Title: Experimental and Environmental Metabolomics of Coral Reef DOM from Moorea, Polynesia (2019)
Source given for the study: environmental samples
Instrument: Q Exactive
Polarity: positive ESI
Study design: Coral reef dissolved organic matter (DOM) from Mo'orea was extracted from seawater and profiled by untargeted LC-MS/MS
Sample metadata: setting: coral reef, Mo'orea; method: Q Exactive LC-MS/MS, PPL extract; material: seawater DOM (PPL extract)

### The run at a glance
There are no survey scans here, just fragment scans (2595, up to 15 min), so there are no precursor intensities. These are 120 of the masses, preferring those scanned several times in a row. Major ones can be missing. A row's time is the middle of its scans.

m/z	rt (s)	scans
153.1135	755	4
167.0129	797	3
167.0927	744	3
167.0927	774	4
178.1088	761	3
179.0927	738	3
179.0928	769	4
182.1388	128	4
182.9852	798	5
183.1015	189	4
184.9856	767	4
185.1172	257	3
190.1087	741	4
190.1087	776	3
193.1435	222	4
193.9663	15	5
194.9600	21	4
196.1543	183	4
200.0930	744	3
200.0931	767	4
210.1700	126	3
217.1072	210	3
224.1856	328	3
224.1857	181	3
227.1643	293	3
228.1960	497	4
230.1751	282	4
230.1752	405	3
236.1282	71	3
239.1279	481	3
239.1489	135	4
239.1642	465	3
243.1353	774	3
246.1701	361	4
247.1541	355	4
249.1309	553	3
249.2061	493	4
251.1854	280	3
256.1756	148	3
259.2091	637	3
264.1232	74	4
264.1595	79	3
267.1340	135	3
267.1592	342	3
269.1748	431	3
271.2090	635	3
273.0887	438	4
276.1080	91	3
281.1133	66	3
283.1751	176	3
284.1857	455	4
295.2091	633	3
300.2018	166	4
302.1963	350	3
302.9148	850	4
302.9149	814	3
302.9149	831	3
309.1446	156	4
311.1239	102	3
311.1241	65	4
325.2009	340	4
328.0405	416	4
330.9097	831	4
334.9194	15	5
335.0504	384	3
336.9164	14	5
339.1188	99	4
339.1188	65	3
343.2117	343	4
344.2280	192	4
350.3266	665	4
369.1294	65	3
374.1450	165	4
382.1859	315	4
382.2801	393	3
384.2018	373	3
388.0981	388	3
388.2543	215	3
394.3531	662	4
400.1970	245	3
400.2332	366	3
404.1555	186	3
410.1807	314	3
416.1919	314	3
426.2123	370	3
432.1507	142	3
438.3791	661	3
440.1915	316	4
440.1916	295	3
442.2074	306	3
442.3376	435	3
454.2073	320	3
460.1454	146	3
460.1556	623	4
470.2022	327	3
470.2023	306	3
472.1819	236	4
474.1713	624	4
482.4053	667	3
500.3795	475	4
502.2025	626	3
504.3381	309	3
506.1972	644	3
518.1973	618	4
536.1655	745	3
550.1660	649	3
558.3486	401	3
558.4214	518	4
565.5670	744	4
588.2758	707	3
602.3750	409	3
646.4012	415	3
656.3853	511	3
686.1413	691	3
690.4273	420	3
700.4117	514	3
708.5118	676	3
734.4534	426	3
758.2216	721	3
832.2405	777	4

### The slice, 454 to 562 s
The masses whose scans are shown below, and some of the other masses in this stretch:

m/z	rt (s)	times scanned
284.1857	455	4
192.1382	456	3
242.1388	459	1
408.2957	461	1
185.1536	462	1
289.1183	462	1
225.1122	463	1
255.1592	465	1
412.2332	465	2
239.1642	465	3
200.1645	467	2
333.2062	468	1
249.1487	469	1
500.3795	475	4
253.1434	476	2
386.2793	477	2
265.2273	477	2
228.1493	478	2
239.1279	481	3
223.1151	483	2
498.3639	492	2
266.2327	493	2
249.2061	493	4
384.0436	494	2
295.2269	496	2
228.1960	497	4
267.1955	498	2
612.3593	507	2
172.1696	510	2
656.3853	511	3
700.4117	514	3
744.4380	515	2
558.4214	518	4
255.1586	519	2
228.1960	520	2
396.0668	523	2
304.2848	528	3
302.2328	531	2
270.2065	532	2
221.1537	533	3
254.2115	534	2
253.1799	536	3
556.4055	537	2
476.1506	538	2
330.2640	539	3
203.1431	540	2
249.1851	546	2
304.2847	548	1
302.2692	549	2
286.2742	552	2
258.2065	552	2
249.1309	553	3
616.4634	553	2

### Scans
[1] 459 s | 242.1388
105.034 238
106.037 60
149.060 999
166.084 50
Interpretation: Tentatively 2-(2-methoxyethoxy)ethyl benzoate, COCCOCCOC(=O)c1ccccc1 (C12H16O4, [M+NH4]+). Confidence 0.68. Likely class: Benzene and substituted derivatives.
Assigned peaks: 105.034 = C7H5O+; 149.060 = C9H9O2+
Structure candidates for C12H16O4 [M+NH4]+, most likely first: 2-(2-methoxyethoxy)ethyl benzoate, COCCOCCOC(=O)c1ccccc1 (68%); other (32%)

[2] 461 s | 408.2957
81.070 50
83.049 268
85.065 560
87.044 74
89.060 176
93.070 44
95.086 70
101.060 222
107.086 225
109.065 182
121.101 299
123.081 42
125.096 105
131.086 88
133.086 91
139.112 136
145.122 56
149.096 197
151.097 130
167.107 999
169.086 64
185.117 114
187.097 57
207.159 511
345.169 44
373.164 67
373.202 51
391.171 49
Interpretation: Ion C20H42NO7+, likely [M+NH4]+ of C20H38O7; structure open. Confidence 0.98.
Assigned peaks: 81.070 = C6H9+; 83.049 = C5H7O+; 85.065 = C5H9O+; 87.044 = C4H7O2+; 89.060 = C4H9O2+; 93.070 = C7H9+; 95.086 = C7H11+; 101.060 = C5H9O2+; 107.086 = C8H11+; 109.065 = C7H9O+; 121.101 = C9H13+; 123.081 = C8H11O+; 125.096 = C8H13O+; 131.086 = C10H11+; 133.086 = C6H13O3+; 139.112 = C9H15O+; 145.122 = C8H17O2+; 149.096 = C10H13O+; 151.097 = C6H15O4+; 167.107 = C10H15O2+; 169.086 = C9H13O3+; 185.117 = C10H17O3+; 187.097 = C9H15O4+; 207.159 = C10H23O4+

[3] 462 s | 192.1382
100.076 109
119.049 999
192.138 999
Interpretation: [M+H]+ of C12H17NO: DEET, CCN(CC)C(=O)c1cccc(C)c1. Confidence 0.93.
Assigned peaks: 100.076 = C5H10NO+ from *C(=O)N(CC)CC; 119.049 = C8H7O+ from *C(=O)c1cccc(C)c1; 192.138 = precursor
Structure candidates for C12H17NO [M+H]+, most likely first: DEET, CCN(CC)C(=O)c1cccc(C)c1 (93%); other (7%)

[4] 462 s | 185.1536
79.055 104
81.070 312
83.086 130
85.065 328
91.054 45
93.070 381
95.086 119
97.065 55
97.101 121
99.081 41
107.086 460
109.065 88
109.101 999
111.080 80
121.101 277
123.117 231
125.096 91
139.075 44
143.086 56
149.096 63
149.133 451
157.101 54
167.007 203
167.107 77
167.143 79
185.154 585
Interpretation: Ion C11H21O2+, likely [M+H]+ of C11H20O2; structure open. Confidence 0.88.
Assigned peaks: 79.055 = C6H7+; 81.070 = C6H9+; 83.086 = C6H11+; 85.065 = C5H9O+; 91.054 = C7H7+; 93.070 = C7H9+; 95.086 = C7H11+ loss of C4H10O2; 97.065 = C6H9O+ loss of C5H12O; 97.101 = C7H13+ loss of C4H8O2; 99.081 = C6H11O+ loss of C5H10O; 107.086 = C8H11+; 109.101 = C8H13+ loss of C3H8O2; 111.080 = C7H11O+ loss of C4H10O; 121.101 = C9H13+; 123.117 = C9H15+ loss of C2H6O2; 125.096 = C8H13O+ loss of C3H8O; 149.133 = C11H17+ loss of 2 H2O; 167.143 = C11H19O+ loss of H2O; 185.154 = precursor

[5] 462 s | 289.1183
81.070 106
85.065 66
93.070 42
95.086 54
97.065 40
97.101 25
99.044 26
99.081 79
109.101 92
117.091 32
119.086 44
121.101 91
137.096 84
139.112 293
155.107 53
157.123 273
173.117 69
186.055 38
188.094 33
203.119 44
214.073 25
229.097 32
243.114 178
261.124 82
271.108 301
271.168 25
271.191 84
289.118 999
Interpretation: Ion C15H17N2O4+, likely [M+H]+ of C15H16N2O4; structure open. Confidence 0.96.
Assigned peaks: 81.070 = C6H9+; 85.065 = C5H9O+; 93.070 = C7H9+; 95.086 = C7H11+; 97.065 = C6H9O+; 97.101 = C7H13+; 99.044 = C5H7O2+; 99.081 = C6H11O+; 109.101 = C8H13+; 119.086 = C9H11+; 121.101 = C9H13+; 137.096 = C9H13O+; 186.055 = C11H8NO2+; 188.094 = C11H12N2O+•; 203.119 = C12H15N2O+ loss of C3H2O3; 229.097 = C13H13N2O2+ loss of C2H4O2; 243.114 = C14H15N2O2+ loss of CH2O2; 261.124 = C14H17N2O3+ loss of CO; 271.108 = C15H15N2O3+ loss of H2O; 289.118 = precursor
Structure candidates for C15H16N2O4 [M+H]+, most likely first: Apaziquone, Cn1c(C=CCO)c(CO)c2c1C(=O)C=C(N1CC1)C2=O (10%); other (90%)

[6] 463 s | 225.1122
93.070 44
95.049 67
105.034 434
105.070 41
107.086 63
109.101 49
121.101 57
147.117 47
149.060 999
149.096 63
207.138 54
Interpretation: Elutes with scan 1, and together they fit one molecule, C12H16O4, as [M+NH4]+ there and [M+H]+ here. That would make the ion C12H17O4+.
Assigned peaks: 93.070 = C7H9+; 95.049 = C6H7O+; 105.034 = C7H5O+; 105.070 = C8H9+; 107.086 = C8H11+; 109.101 = C8H13+; 121.101 = C9H13+; 147.117 = C11H15+ loss of CH2O4; 149.060 = C9H9O2+ loss of C3H8O2; 149.096 = C10H13O+ loss of C2H4O3
Structure candidates for C12H16O4 [M+H]+, most likely first: 2-(2-methoxyethoxy)ethyl benzoate, COCCOCCOC(=O)c1ccccc1 (48%); other (52%)

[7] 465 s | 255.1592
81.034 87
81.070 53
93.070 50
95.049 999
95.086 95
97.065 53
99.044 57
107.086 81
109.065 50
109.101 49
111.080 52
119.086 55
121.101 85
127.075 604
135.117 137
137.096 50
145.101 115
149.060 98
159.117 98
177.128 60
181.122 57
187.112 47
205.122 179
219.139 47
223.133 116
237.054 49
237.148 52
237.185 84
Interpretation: Composition C14H23O4+; not identified further. Confidence 1.00.
Assigned peaks: 81.034 = C5H5O+; 81.070 = C6H9+; 93.070 = C7H9+; 95.049 = C6H7O+; 95.086 = C7H11+; 97.065 = C6H9O+; 99.044 = C5H7O2+; 107.086 = C8H11+; 109.065 = C7H9O+; 109.101 = C8H13+; 111.080 = C7H11O+; 119.086 = C9H11+; 121.101 = C9H13+; 127.075 = C7H11O2+; 135.117 = C10H15+; 137.096 = C9H13O+; 145.101 = C11H13+; 159.117 = C12H15+; 177.128 = C12H17O+ loss of C2H6O3; 181.122 = C11H17O2+ loss of C3H6O2; 187.112 = C13H15O+; 205.122 = C13H17O2+; 219.139 = C14H19O2+ loss of 2 H2O; 223.133 = C13H19O3+ loss of CH4O; 237.148 = C14H21O3+ loss of H2O

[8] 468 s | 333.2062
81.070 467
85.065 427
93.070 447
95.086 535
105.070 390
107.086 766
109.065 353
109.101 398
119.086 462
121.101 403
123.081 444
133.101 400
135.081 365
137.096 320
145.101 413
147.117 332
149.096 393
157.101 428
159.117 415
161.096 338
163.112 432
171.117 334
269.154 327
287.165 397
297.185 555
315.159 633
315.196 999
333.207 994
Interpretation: Composition C20H29O4+; not identified further. Confidence 1.00.
Assigned peaks: 81.070 = C6H9+; 85.065 = C5H9O+; 93.070 = C7H9+; 95.086 = C7H11+; 105.070 = C8H9+; 107.086 = C8H11+; 109.065 = C7H9O+; 109.101 = C8H13+; 119.086 = C9H11+; 121.101 = C9H13+; 123.081 = C8H11O+; 133.101 = C10H13+; 135.081 = C9H11O+; 137.096 = C9H13O+; 145.101 = C11H13+; 147.117 = C11H15+; 149.096 = C10H13O+; 157.101 = C12H13+; 159.117 = C12H15+; 161.096 = C11H13O+; 163.112 = C11H15O+; 171.117 = C13H15+; 269.154 = C18H21O2+; 287.165 = C18H23O3+ loss of C2H6O; 297.185 = C20H25O2+ loss of 2 H2O; 315.196 = C20H27O3+ loss of H2O; 333.207 = precursor

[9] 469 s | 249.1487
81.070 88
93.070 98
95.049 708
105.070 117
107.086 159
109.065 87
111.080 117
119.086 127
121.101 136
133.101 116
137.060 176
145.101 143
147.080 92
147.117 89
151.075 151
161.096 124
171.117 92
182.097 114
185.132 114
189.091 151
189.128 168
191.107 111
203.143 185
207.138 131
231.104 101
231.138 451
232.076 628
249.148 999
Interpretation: Composition C15H21O3+; not identified further. Confidence 1.00.
Assigned peaks: 81.070 = C6H9+; 93.070 = C7H9+; 95.049 = C6H7O+; 105.070 = C8H9+; 107.086 = C8H11+; 109.065 = C7H9O+; 111.080 = C7H11O+; 119.086 = C9H11+; 121.101 = C9H13+; 133.101 = C10H13+; 137.060 = C8H9O2+; 145.101 = C11H13+; 147.080 = C10H11O+; 147.117 = C11H15+; 151.075 = C9H11O2+ loss of C6H10O; 161.096 = C11H13O+ loss of C4H8O2; 171.117 = C13H15+ loss of C2H6O3; 185.132 = C14H17+ loss of CH2O2 + H2O; 189.091 = C12H13O2+ loss of C3H8O; 189.128 = C13H17O+ loss of C2H4O2; 191.107 = C12H15O2+ loss of C3H6O; 203.143 = C14H19O+ loss of CH2O2; 207.138 = C13H19O2+ loss of C2H2O; 231.138 = C15H19O2+ loss of H2O; 249.148 = precursor

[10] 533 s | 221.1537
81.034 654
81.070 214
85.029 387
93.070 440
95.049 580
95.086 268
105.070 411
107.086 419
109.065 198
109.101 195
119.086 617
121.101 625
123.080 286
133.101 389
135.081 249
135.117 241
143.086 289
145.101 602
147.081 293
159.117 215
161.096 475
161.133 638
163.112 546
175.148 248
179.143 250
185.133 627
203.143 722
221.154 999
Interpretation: Composition C14H21O2+; not identified further. Confidence 1.00.
Assigned peaks: 81.034 = C5H5O+; 81.070 = C6H9+; 85.029 = C4H5O2+; 93.070 = C7H9+; 95.049 = C6H7O+; 95.086 = C7H11+; 105.070 = C8H9+; 107.086 = C8H11+; 109.065 = C7H9O+; 109.101 = C8H13+; 119.086 = C9H11+; 121.101 = C9H13+; 123.080 = C8H11O+ loss of C6H10O; 133.101 = C10H13+ loss of C4H8O2; 135.081 = C9H11O+ loss of C5H10O; 135.117 = C10H15+ loss of C4H6O2; 143.086 = C11H11+; 145.101 = C11H13+ loss of C3H8O2; 147.081 = C10H11O+ loss of C4H10O; 159.117 = C12H15+ loss of C2H6O2; 161.096 = C11H13O+ loss of C3H8O; 161.133 = C12H17+ loss of C2H4O2; 163.112 = C11H15O+ loss of C3H6O; 175.148 = C13H19+ loss of CH2O2; 179.143 = C12H19O+ loss of C2H2O; 185.133 = C14H17+ loss of 2 H2O; 203.143 = C14H19O+ loss of H2O; 221.154 = precursor

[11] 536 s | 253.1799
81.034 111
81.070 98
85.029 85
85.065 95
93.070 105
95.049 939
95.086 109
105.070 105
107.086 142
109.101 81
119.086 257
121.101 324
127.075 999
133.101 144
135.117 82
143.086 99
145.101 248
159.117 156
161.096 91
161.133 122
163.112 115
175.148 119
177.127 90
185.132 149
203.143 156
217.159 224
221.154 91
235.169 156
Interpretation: Composition C15H25O3+; not identified further. Confidence 1.00.
Assigned peaks: 81.034 = C5H5O+; 81.070 = C6H9+; 85.029 = C4H5O2+; 85.065 = C5H9O+; 93.070 = C7H9+; 95.049 = C6H7O+; 95.086 = C7H11+; 105.070 = C8H9+; 107.086 = C8H11+; 109.101 = C8H13+; 119.086 = C9H11+; 121.101 = C9H13+; 127.075 = C7H11O2+; 133.101 = C10H13+; 135.117 = C10H15+; 159.117 = C12H15+; 161.133 = C12H17+ loss of C3H8O3; 163.112 = C11H15O+ loss of C4H10O2; 175.148 = C13H19+ loss of C2H6O3; 177.127 = C12H17O+ loss of C3H8O2; 185.132 = C14H17+; 203.143 = C14H19O+; 217.159 = C15H21O+ loss of 2 H2O; 221.154 = C14H21O2+ loss of CH4O; 235.169 = C15H23O2+ loss of H2O

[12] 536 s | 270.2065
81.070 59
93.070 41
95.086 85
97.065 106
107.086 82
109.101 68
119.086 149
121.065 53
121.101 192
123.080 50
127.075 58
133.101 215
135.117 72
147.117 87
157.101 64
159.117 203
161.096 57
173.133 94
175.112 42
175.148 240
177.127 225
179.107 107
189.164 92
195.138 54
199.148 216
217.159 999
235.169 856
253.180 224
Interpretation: Ion C15H28NO3+, likely [M+NH4]+ of C15H24O3; structure open. Confidence 1.00.
Assigned peaks: 81.070 = C6H9+; 93.070 = C7H9+; 95.086 = C7H11+; 97.065 = C6H9O+; 107.086 = C8H11+; 109.101 = C8H13+; 119.086 = C9H11+; 121.065 = C8H9O+; 121.101 = C9H13+; 123.080 = C8H11O+; 127.075 = C7H11O2+; 133.101 = C10H13+; 135.117 = C10H15+; 147.117 = C11H15+; 157.101 = C12H13+; 159.117 = C12H15+; 173.133 = C13H17+; 175.112 = C12H15O+; 175.148 = C13H19+; 177.127 = C12H17O+; 189.164 = C14H21+; 195.138 = C12H19O2+ loss of C3H9NO; 199.148 = C15H19+; 217.159 = C15H21O+ loss of 2 H2O + NH3; 235.169 = C15H23O2+ loss of H2O + NH3; 253.180 = C15H25O3+ loss of NH3

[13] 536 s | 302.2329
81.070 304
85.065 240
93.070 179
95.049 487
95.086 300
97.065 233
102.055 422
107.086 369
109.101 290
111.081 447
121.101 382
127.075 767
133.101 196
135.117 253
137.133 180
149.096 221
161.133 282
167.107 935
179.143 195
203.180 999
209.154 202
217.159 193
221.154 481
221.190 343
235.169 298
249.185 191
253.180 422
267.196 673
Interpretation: Composition C16H32NO4+; not identified further. Confidence 0.93.
Assigned peaks: 81.070 = C6H9+; 85.065 = C5H9O+; 93.070 = C7H9+; 95.049 = C6H7O+; 95.086 = C7H11+; 97.065 = C6H9O+; 107.086 = C8H11+; 109.101 = C8H13+; 111.081 = C7H11O+; 121.101 = C9H13+; 127.075 = C7H11O2+; 133.101 = C10H13+; 135.117 = C10H15+; 137.133 = C10H17+; 149.096 = C10H13O+; 161.133 = C12H17+; 203.180 = C15H23+; 209.154 = C13H21O2+; 217.159 = C15H21O+; 221.154 = C14H21O2+; 221.190 = C15H25O+; 235.169 = C15H23O2+; 249.185 = C16H25O2+ loss of 2 H2O + NH3; 253.180 = C15H25O3+; 267.196 = C16H27O3+ loss of H2O + NH3

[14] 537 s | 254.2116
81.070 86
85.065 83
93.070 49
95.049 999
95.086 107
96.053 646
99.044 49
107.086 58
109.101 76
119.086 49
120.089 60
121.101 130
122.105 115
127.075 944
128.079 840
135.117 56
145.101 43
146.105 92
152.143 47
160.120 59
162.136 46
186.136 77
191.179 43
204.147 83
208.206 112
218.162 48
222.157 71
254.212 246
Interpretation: Composition C15H28NO2+; not identified further. Confidence 1.00.
Assigned peaks: 81.070 = C6H9+; 85.065 = C5H9O+; 93.070 = C7H9+; 95.049 = C6H7O+; 95.086 = C7H11+; 99.044 = C5H7O2+; 107.086 = C8H11+; 109.101 = C8H13+; 119.086 = C9H11+; 121.101 = C9H13+; 127.075 = C7H11O2+; 135.117 = C10H15+; 152.143 = C10H18N+; 191.179 = C14H23+ loss of CH5NO2; 208.206 = C14H26N+ loss of CH2O2; 254.212 = precursor

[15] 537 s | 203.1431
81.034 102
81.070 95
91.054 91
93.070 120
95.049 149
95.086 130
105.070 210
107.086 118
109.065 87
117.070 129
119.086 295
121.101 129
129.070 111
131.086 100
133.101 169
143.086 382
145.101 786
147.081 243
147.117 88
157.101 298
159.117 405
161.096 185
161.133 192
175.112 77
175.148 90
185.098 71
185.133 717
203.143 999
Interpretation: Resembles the [M+H-2H2O]+ spectrum of Dihydrojasmonic Acid (CCCCCC1C(=O)CCC1CC(=O)O, m/z 177.1274); the precursor differs by +C2H2. Ion formula C14H19O+. Probably C2H2 more (two carbons and a double bond); the site is not known. The formula is firmer than the structure.
Assigned peaks: 81.034 = C5H5O+; 81.070 = C6H9+; 91.054 = C7H7+; 93.070 = C7H9+; 95.049 = C6H7O+; 95.086 = C7H11+; 105.070 = C8H9+ loss of C6H10O; 107.086 = C8H11+ loss of C6H8O; 109.065 = C7H9O+ loss of C7H10; 117.070 = C9H9+ loss of C5H10O; 119.086 = C9H11+ loss of C5H8O; 121.101 = C9H13+ loss of C5H6O; 131.086 = C10H11+ loss of C4H8O; 133.101 = C10H13+ loss of C4H6O; 143.086 = C11H11+ loss of C3H8O; 145.101 = C11H13+ loss of C3H6O; 147.081 = C10H11O+ loss of C4H8; 147.117 = C11H15+ loss of C3H4O; 157.101 = C12H13+ loss of C2H6O; 159.117 = C12H15+ loss of C2H4O; 161.096 = C11H13O+ loss of C3H6; 161.133 = C12H17+ loss of C2H2O; 175.112 = C12H15O+ loss of C2H4; 175.148 = C13H19+ loss of CO; 185.133 = C14H17+ loss of H2O; 203.143 = precursor

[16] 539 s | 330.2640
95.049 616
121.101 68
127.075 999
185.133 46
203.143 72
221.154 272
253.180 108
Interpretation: Ion C18H36NO4+, likely [M+NH4]+ of C18H32O4; structure open. Confidence 0.90.
Assigned peaks: 95.049 = C6H7O+; 121.101 = C9H13+; 127.075 = C7H11O2+; 253.180 = C15H25O3+

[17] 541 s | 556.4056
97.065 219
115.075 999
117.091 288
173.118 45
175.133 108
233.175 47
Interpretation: Ion C27H58NO10+, likely [M+NH4]+ of C27H54O10; structure open. Confidence 0.96.
Assigned peaks: 97.065 = C6H9O+; 115.075 = C6H11O2+; 117.091 = C6H13O2+; 173.118 = C9H17O3+; 175.133 = C9H19O3+; 233.175 = C12H25O4+

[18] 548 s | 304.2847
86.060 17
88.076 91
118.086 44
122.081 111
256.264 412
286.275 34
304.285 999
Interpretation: [M+H]+ of C17H37NO3; a weak lead is N,N-bis(2-hydroxyethyl)tridecan-1-amine oxide, CCCCCCCCCCCCC[N+]([O-])(CCO)CCO or something close to it. Confidence 0.67.
Assigned peaks: 86.060 = C4H8NO+; 88.076 = C4H10NO+; 118.086 = C5H12NO2+; 122.081 = C4H12NO3+; 256.264 = C16H34NO+ loss of CH4O2; 286.275 = C17H36NO2+ loss of H2O; 304.285 = precursor

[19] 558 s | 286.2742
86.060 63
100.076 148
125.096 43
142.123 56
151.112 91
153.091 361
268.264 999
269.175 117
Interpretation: Appears at about the same time as scan 18, and the two masses fit one molecule, C17H37NO3, as [M+H]+ there and [M+H-H2O]+ here. That would make the ion C17H36NO2+.
Assigned peaks: 86.060 = C4H8NO+; 100.076 = C5H10NO+; 125.096 = C8H13O+; 142.123 = C8H16NO+; 151.112 = C10H15O+; 268.264 = C17H34NO+ loss of H2O

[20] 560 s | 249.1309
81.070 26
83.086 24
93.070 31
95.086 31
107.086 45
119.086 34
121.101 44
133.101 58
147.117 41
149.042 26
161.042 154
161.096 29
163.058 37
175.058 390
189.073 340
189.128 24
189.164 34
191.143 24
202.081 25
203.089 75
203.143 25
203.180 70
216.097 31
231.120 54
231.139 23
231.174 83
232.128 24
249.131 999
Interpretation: Composition C15H21OS+; not identified further. Confidence 0.91.
Assigned peaks: 81.070 = C6H9+; 83.086 = C6H11+; 93.070 = C7H9+; 95.086 = C7H11+; 107.086 = C8H11+; 119.086 = C9H11+; 121.101 = C9H13+; 133.101 = C10H13+; 147.117 = C11H15+; 149.042 = C9H9S+; 161.042 = C10H9S+ loss of C5H12O; 161.096 = C11H13O+ loss of C4H8S; 163.058 = C10H11S+ loss of C5H10O; 175.058 = C11H11S+ loss of C4H10O; 189.073 = C12H13S+ loss of C3H8O; 189.128 = C13H17O+ loss of C2H4S; 189.164 = C14H21+ loss of COS; 191.143 = C13H19O+ loss of C2H2S; 203.089 = C13H15S+ loss of C2H6O; 203.143 = C14H19O+ loss of CH2S; 231.120 = C15H19S+ loss of H2O; 249.131 = precursor

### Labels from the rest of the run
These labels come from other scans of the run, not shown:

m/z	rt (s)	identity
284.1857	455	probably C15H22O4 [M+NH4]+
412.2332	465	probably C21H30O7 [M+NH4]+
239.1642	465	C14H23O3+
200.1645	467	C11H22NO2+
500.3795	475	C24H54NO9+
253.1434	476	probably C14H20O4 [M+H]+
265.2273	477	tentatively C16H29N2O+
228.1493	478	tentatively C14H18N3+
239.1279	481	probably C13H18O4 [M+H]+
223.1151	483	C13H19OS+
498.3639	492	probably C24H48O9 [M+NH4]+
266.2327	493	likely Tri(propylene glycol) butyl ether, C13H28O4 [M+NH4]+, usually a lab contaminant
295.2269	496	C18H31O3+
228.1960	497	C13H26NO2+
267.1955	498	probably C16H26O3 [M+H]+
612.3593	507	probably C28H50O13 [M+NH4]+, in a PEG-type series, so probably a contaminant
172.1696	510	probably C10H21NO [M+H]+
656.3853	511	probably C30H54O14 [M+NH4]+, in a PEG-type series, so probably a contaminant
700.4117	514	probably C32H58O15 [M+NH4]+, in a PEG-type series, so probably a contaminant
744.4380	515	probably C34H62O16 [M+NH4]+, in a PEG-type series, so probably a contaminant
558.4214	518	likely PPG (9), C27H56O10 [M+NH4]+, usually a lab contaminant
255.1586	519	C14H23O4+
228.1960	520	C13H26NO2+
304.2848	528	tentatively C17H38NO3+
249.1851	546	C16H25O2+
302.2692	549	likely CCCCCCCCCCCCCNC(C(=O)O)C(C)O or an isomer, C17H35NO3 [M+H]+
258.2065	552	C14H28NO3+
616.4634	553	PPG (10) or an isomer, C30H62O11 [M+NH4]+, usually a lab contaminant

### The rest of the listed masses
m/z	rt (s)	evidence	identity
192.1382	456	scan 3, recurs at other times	DEET, C12H17NO [M+H]+ (perhaps background, or a peak's tail)
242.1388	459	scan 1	tentatively 2-(2-methoxyethoxy)ethyl benzoate, C12H16O4 [M+NH4]+, usually a lab contaminant
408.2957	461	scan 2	probably C20H38O7 [M+NH4]+
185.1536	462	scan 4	probably C11H20O2 [M+H]+
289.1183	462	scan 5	probably C15H16N2O4 [M+H]+
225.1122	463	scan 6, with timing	probably [M+H]+ of the molecule that gives 242.1388 (tentatively 2-(2-methoxyethoxy)ethyl benzoate), usually a lab contaminant
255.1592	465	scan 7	C14H23O4+
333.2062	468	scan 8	C20H29O4+
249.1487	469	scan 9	C15H21O3+
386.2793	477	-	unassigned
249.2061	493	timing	probably [M+H]+ of the molecule that gives 266.2327 (likely Tri(propylene glycol) butyl ether), usually a lab contaminant
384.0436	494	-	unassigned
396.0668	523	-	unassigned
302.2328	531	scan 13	C16H32NO4+
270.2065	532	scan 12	probably C15H24O3 [M+NH4]+
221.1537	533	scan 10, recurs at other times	C14H21O2+ (perhaps background, or a peak's tail)
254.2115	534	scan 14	C15H28NO2+
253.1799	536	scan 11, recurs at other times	C15H25O3+ (perhaps background, or a peak's tail)
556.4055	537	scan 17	probably C27H54O10 [M+NH4]+
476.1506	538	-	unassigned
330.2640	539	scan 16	probably C18H32O4 [M+NH4]+
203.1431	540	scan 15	C14H19O+
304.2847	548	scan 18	tentatively N,N-bis(2-hydroxyethyl)tridecan-1-amine oxide or an isomer, C17H37NO3 [M+H]+, usually a lab contaminant
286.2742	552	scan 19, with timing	probably [M+H-H2O]+ of the molecule that gives 304.2847 (C17H37NO3), usually a lab contaminant
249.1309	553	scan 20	C15H21OS+

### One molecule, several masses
- At 459 s, 2 masses probably come from one molecule, tentatively 2-(2-methoxyethoxy)ethyl benzoate (C12H16O4), usually a lab contaminant: 242.1388 [M+NH4]+ and 225.1122 [M+H]+.
- At 493 s, 2 masses probably come from one molecule, likely Tri(propylene glycol) butyl ether (C13H28O4), usually a lab contaminant: 266.2327 [M+NH4]+ and 249.2061 [M+H]+.
- At 548 s, 2 masses probably come from one molecule, tentatively N,N-bis(2-hydroxyethyl)tridecan-1-amine oxide or an isomer (C17H37NO3), usually a lab contaminant: 304.2847 [M+H]+ and 286.2742 [M+H-H2O]+.